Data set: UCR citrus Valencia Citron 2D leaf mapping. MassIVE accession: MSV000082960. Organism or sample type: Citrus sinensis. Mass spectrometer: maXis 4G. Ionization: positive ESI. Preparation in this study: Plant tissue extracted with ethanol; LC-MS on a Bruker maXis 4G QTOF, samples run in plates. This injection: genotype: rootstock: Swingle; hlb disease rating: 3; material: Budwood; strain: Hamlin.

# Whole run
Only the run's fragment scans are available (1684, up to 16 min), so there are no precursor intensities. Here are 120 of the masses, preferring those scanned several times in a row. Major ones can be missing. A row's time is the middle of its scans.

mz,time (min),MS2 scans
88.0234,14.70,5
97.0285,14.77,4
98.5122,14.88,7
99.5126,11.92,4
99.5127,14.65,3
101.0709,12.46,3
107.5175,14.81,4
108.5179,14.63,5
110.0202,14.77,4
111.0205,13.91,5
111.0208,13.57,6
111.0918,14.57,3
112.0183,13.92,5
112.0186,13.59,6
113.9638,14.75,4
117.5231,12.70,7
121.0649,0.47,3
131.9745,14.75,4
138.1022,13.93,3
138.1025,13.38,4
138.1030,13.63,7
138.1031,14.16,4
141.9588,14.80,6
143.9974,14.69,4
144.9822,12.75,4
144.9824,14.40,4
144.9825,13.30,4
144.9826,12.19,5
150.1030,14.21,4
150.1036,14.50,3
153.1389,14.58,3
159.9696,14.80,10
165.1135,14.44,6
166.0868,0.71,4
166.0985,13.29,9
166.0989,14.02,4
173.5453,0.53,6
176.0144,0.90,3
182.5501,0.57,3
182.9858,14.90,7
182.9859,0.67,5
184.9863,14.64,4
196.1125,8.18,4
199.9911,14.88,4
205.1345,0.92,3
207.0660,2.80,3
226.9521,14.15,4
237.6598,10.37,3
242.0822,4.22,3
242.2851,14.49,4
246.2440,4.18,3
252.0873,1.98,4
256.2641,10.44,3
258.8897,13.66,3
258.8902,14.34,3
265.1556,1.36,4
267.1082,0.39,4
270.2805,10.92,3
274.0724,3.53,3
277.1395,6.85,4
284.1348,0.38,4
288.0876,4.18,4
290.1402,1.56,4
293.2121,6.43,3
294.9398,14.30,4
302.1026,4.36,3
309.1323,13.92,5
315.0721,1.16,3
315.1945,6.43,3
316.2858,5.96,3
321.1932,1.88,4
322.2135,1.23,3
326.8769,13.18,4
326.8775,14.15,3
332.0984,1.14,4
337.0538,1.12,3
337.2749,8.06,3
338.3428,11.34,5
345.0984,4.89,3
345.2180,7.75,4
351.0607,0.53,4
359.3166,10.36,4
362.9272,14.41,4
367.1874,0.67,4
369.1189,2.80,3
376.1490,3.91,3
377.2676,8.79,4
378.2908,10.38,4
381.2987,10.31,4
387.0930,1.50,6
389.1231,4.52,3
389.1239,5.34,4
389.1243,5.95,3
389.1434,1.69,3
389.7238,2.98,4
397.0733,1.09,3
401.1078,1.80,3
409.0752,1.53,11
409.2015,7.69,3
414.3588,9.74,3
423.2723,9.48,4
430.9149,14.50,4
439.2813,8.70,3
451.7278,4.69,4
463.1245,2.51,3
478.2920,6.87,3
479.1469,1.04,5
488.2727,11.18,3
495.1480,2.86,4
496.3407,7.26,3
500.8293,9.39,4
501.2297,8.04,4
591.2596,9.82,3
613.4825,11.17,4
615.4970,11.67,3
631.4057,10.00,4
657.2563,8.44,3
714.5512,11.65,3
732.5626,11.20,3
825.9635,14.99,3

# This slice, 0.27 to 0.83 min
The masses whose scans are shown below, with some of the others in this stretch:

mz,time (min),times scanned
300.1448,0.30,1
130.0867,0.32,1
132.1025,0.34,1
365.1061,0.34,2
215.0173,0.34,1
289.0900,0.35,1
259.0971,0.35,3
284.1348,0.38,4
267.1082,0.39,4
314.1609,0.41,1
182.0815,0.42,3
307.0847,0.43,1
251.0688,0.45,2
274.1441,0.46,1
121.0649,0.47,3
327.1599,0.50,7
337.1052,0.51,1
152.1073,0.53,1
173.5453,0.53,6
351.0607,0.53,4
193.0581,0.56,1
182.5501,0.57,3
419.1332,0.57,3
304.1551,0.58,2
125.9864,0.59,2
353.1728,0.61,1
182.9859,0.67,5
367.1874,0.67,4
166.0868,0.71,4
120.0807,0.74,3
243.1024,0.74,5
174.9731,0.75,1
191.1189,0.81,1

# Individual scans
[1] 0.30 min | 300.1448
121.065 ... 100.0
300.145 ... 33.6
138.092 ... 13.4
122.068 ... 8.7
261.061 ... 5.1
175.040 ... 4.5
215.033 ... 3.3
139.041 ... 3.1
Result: Ion C14H22NO6+, likely [M+H]+ of C14H21NO6; structure open. A better scan would help confirm this. Estimated probability 0.84.
Peaks:
  121.065 C8H9O+
  138.092 C8H12NO+
  300.145 C14H22NO6+ precursor
Structure candidates, most likely first:
  NCCc1ccc(OC2OC(CO)C(O)C(O)C2O)cc1 as [M+H]+ (in silico) (9%)
  4-Hydroxystyrene 4-O-galactopyranoside, C=Cc1ccc(OC2OC(CO)C(O)C(O)C2O)cc1 as [M+NH4]+ (5%)
  none of these (86%)

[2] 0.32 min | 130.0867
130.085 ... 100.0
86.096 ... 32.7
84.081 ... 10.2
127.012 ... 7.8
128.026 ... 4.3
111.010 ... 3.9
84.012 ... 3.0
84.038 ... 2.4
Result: Ion C6H12NO2+, likely [M+H]+ of C6H11NO2; structure open. Estimated probability 0.73.
Peaks:
  84.081 C5H10N+
  86.096 C5H12N+
  130.085 C6H12NO2+ precursor

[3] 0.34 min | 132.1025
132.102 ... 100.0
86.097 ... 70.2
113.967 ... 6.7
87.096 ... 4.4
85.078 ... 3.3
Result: [M+H]+ of C6H13NO2; a weak lead is Leucine, CC(C)CC(N)C(=O)O or something close to it. Estimated probability 0.61. Likely class: Carboxylic acids and derivatives.
Peaks:
  86.097 C5H12N+
  132.102 C6H14NO2+ precursor

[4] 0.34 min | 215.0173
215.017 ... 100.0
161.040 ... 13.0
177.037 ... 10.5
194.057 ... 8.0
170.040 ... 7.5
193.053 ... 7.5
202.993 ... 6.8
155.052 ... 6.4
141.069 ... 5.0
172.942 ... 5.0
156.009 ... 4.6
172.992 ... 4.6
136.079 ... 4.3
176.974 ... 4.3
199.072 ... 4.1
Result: Ion formula probably C6H8NaO7+. Another ion of the same compound would help confirm this.

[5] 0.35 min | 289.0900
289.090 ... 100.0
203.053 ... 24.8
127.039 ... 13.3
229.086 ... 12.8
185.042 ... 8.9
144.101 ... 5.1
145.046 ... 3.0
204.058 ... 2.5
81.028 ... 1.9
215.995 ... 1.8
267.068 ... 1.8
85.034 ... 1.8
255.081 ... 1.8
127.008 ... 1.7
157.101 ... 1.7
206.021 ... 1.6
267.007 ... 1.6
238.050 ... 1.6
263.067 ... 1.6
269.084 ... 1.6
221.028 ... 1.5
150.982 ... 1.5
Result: Ion formula probably C12H17O8+. A better scan would help confirm this. Estimated probability 0.88.
Peaks:
  127.039 C6H7O3+
  203.053 C8H11O6+
  221.028 C7H9O8+
  289.090 C12H17O8+ precursor

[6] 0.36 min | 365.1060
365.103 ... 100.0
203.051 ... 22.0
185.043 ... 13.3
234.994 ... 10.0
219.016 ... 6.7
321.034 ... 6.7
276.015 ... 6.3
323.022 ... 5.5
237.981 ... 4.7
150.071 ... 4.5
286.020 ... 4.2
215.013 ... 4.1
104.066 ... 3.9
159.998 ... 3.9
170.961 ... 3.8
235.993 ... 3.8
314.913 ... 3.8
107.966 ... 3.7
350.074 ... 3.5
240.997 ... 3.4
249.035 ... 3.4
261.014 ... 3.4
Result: Composition C12H22NaO11+; not identified further. A better scan would help confirm this.

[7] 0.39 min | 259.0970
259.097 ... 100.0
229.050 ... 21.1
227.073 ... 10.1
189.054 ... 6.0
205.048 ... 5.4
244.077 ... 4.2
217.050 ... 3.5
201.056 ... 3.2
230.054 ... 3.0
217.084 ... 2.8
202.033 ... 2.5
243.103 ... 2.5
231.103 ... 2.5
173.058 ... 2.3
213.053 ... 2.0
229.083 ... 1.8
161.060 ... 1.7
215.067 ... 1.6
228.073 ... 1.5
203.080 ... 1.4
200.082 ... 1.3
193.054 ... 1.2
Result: Ion C15H15O4+, likely [M+H]+ of C15H14O4; structure open. Estimated probability 0.87.
Peaks:
  161.060 C10H9O2+
  173.058 C11H9O2+
  189.054 C11H9O3+
  201.056 C12H9O3+
  205.048 C11H9O4+
  213.053 C13H9O3+
  217.050 C12H9O4+
  217.084 C13H13O3+
  229.050 C13H9O4+
  231.103 C14H15O3+
  259.097 C15H15O4+ precursor
Structure candidates for C15H14O4 [M+H]+, most likely first:
  Xanthoxyletin, COc1c2c(cc3oc(=O)ccc13)OC(C)(C)C=C2 (24%)
  5-Methoxyseselin, COc1cc2c(c3oc(=O)ccc13)C=CC(C)(C)O2 (7%)
  none of these (69%)

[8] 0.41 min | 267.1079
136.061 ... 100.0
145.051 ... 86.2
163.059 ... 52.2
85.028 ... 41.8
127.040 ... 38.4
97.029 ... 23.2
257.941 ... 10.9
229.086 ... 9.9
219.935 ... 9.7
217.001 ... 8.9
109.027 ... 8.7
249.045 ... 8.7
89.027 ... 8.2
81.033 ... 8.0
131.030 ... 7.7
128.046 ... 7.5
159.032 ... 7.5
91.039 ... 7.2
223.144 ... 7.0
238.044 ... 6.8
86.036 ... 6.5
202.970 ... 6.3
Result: Ion formula probably C10H19O8+. Estimated probability 0.57.
Peaks:
  81.033 C5H5O+
  85.028 C4H5O2+
  91.039 C3H7O3+
  97.029 C5H5O2+
  109.027 C6H5O2+
  127.040 C6H7O3+
  145.051 C6H9O4+
  163.059 C6H11O5+

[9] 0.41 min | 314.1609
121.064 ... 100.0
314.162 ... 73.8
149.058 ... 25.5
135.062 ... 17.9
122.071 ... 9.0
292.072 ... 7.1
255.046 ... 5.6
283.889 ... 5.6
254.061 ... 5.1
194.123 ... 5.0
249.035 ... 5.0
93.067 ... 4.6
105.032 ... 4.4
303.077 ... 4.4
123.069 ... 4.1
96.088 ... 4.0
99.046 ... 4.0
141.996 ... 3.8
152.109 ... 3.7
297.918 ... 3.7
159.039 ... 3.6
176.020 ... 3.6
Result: Ion formula probably C15H24NO6+. A better scan would help confirm this. Estimated probability 0.77.
Peaks:
  105.032 C7H5O+
  121.064 C8H9O+
  149.058 C9H9O2+
  314.162 C15H24NO6+ precursor

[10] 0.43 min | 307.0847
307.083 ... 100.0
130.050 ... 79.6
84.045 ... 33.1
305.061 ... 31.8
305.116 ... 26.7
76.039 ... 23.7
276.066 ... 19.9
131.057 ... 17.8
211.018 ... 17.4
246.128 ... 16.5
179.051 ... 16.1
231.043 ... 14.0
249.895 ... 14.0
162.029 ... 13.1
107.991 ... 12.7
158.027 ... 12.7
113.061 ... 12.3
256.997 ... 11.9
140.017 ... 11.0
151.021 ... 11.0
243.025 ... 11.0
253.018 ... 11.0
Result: Fragments with one fitting formula: 113.061 C6H9O2+, 84.045 C4H6NO+, 76.039 C2H6NO2+. Possible markers: 84.045 (glutamate or glutamine fragment). No formula scored well. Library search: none.

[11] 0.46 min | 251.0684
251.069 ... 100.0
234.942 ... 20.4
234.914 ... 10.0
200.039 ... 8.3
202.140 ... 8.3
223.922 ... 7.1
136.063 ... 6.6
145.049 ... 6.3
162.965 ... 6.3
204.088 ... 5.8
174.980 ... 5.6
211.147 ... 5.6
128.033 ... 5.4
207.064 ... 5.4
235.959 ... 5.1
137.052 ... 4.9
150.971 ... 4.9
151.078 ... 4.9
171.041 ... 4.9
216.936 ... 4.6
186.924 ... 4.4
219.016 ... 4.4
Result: Composition C14H12NaO3+; not identified further. Another ion of the same compound would help confirm this.

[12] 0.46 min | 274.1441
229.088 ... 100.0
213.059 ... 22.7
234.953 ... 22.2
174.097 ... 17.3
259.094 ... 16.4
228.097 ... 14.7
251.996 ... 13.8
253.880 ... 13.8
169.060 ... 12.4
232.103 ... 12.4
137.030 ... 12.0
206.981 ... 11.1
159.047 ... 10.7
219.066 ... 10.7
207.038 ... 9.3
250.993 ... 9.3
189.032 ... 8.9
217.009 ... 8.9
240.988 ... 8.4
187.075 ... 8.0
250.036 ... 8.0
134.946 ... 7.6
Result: Ion formula probably C16H20NO3+. A better scan would help confirm this. Much of the strong signal is not assigned to this ion.

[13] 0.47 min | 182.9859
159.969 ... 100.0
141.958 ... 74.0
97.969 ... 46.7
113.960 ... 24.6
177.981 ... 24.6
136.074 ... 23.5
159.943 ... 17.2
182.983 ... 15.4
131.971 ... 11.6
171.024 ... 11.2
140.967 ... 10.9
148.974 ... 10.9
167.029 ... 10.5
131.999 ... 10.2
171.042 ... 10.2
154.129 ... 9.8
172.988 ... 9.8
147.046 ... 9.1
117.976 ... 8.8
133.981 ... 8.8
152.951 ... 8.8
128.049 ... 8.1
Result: Likely inorganic or metal-containing ion. Estimated probability 0.80.

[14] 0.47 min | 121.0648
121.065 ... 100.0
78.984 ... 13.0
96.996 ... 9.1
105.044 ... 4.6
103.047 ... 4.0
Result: Ion formula probably C8H9O+.

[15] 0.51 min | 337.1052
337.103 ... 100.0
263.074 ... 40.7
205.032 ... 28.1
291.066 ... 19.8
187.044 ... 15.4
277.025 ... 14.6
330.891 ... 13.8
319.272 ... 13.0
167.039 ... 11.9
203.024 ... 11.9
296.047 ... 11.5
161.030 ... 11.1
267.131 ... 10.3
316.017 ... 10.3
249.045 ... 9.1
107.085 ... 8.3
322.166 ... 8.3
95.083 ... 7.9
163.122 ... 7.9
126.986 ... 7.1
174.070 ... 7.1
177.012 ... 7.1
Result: Ion formula probably C16H21N2O2S2+. A better scan would help confirm this.

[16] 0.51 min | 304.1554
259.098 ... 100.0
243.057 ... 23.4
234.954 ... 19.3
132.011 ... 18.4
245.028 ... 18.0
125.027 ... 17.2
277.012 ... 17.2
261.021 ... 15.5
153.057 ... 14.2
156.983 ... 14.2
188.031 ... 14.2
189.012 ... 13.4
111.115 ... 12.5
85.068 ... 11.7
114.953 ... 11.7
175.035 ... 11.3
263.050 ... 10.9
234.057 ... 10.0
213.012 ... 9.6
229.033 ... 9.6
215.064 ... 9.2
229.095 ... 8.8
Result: Ion formula probably C17H22NO4+. A better scan would help confirm this. Much of the strong signal is not assigned to this ion.

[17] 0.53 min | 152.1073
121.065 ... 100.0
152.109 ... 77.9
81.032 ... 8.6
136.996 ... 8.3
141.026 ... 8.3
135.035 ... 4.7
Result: Mass differences fit CH5N to 121.065. Candidate ion formulas, none certain: C9H14NO+ 0.45. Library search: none.

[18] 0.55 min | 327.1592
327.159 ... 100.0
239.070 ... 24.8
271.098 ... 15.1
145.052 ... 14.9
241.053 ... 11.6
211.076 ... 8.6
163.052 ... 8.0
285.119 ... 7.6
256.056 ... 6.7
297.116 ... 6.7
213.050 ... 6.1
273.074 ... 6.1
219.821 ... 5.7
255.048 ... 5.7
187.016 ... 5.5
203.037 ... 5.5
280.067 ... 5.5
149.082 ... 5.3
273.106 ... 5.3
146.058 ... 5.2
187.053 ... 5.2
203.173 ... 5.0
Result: Ion formula probably C20H23O4+.

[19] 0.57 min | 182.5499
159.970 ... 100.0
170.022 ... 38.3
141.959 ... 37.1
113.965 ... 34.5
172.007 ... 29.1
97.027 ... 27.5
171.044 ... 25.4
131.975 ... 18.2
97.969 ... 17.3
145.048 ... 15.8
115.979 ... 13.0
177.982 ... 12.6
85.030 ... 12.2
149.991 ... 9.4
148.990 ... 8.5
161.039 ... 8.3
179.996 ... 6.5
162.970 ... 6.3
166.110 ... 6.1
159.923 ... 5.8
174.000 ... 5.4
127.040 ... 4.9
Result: Likely inorganic or metal-containing ion. A better scan would help confirm this. Estimated probability 0.77.

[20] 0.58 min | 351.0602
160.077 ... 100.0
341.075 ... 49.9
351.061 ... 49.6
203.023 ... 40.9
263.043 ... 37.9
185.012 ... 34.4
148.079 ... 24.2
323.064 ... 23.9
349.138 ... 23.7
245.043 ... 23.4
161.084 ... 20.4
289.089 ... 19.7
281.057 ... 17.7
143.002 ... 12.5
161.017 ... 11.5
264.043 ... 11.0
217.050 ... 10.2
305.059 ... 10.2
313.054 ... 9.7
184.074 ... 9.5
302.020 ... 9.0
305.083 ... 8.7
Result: Mass differences fit CO to 323.064. No formula scored well. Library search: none.

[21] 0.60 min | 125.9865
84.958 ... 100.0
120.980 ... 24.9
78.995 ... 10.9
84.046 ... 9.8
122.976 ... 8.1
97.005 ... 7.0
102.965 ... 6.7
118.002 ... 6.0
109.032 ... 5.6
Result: Likely calcium adduct ion: CaC3H4NO2+. Estimated probability 0.65.

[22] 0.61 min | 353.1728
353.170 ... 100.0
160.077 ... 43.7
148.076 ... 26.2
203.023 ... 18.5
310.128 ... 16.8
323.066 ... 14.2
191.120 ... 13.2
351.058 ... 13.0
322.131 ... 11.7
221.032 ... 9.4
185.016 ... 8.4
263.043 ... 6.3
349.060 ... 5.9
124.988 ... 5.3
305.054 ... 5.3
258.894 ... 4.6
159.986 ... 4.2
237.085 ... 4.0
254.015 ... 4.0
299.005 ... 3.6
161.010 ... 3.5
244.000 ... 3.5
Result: [M+H]+ of C17H24N2O6; a weak lead is CNCCc1c[nH]c2ccc(OC3OC(CO)C(O)C(O)C3O)cc12 or something close to it. A better scan would help confirm this. Estimated probability 0.56.
Peaks:
  148.076 C9H10NO+
  160.077 C10H10NO+
  237.085 C11H13N2O4+
  310.128 C15H20NO6+
  322.131 C16H20NO6+
  353.170 C17H25N2O6+ precursor

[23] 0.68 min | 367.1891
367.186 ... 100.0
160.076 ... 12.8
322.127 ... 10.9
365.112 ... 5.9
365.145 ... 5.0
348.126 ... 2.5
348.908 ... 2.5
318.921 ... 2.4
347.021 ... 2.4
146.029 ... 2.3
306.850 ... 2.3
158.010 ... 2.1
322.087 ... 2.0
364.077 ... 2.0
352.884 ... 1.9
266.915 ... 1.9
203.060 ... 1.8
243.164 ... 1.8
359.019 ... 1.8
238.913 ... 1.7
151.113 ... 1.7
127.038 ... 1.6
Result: Composition C18H27N2O6+; not identified further. A better scan would help confirm this.

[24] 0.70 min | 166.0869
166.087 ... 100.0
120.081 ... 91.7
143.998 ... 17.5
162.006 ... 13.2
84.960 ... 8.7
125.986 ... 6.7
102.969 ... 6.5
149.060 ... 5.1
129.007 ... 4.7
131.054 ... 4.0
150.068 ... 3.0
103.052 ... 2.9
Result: Likely Phenylalanine, NC(Cc1ccccc1)C(=O)O (C9H11NO2, [M+H]+). Estimated probability 0.87. Likely class: Carboxylic acids and derivatives. A better scan would help confirm this.
Peaks:
  120.081 C8H10N+ phenylalanine immonium
  149.060 C9H9O2+
  166.087 C9H12NO2+ precursor
Structure candidates for C9H11NO2 [M+H]+, most likely first:
  Phenylalanine, NC(Cc1ccccc1)C(=O)O (87%)
  none of these (13%)

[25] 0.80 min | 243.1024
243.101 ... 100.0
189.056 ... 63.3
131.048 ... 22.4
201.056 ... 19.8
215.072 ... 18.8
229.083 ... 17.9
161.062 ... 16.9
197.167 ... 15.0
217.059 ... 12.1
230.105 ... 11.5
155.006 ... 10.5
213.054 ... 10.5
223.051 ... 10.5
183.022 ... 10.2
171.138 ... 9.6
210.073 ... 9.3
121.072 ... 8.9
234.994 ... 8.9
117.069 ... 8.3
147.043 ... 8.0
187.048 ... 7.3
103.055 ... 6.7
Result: Ion C15H15O3+, likely [M+H]+ of C15H14O3; structure open.

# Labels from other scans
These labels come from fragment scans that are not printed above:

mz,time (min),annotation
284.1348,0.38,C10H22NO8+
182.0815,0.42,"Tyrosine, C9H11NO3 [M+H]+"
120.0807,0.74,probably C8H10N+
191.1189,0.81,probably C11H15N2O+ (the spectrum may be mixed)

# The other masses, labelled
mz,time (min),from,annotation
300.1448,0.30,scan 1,probably C14H21NO6 [M+H]+
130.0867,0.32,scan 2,probably C6H11NO2 [M+H]+
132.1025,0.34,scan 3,"tentatively Leucine or an isomer, C6H13NO2 [M+H]+"
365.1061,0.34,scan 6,probably C12H22NaO11+
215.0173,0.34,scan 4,tentatively C6H8NaO7+
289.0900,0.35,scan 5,tentatively C12H17O8+
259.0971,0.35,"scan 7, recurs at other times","probably C15H14O4 [M+H]+ (perhaps background, or a peak's tail)"
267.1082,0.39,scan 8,tentatively C10H19O8+
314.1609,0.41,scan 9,tentatively C15H24NO6+
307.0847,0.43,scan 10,unknown
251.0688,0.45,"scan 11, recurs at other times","probably C14H12NaO3+ (perhaps background, or a peak's tail)"
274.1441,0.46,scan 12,tentatively C16H20NO3+ (the spectrum may be mixed)
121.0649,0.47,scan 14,tentatively C8H9O+
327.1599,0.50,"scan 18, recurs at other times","tentatively C20H23O4+ (perhaps background, or a peak's tail)"
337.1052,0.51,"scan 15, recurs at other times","tentatively C16H21N2O2S2+ (perhaps background, or a peak's tail)"
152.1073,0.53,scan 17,unknown
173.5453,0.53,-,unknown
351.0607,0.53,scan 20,unknown
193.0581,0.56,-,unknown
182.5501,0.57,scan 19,probably an inorganic or metal-containing ion
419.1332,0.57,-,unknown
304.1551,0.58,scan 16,tentatively C17H22NO4+ (the spectrum may be mixed)
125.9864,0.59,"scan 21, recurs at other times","probably a calcium adduct ion (perhaps background, or a peak's tail)"
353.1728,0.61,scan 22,"tentatively CNCCc1c[nH]c2ccc(OC3OC(CO)C(O)C(O)C3O)cc12 or an isomer, C17H24N2O6 [M+H]+"
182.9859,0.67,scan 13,probably an inorganic or metal-containing ion
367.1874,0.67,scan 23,probably C18H27N2O6+
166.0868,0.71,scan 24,"likely Phenylalanine, C9H11NO2 [M+H]+"
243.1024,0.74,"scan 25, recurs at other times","probably C15H14O3 [M+H]+ (perhaps background, or a peak's tail)"
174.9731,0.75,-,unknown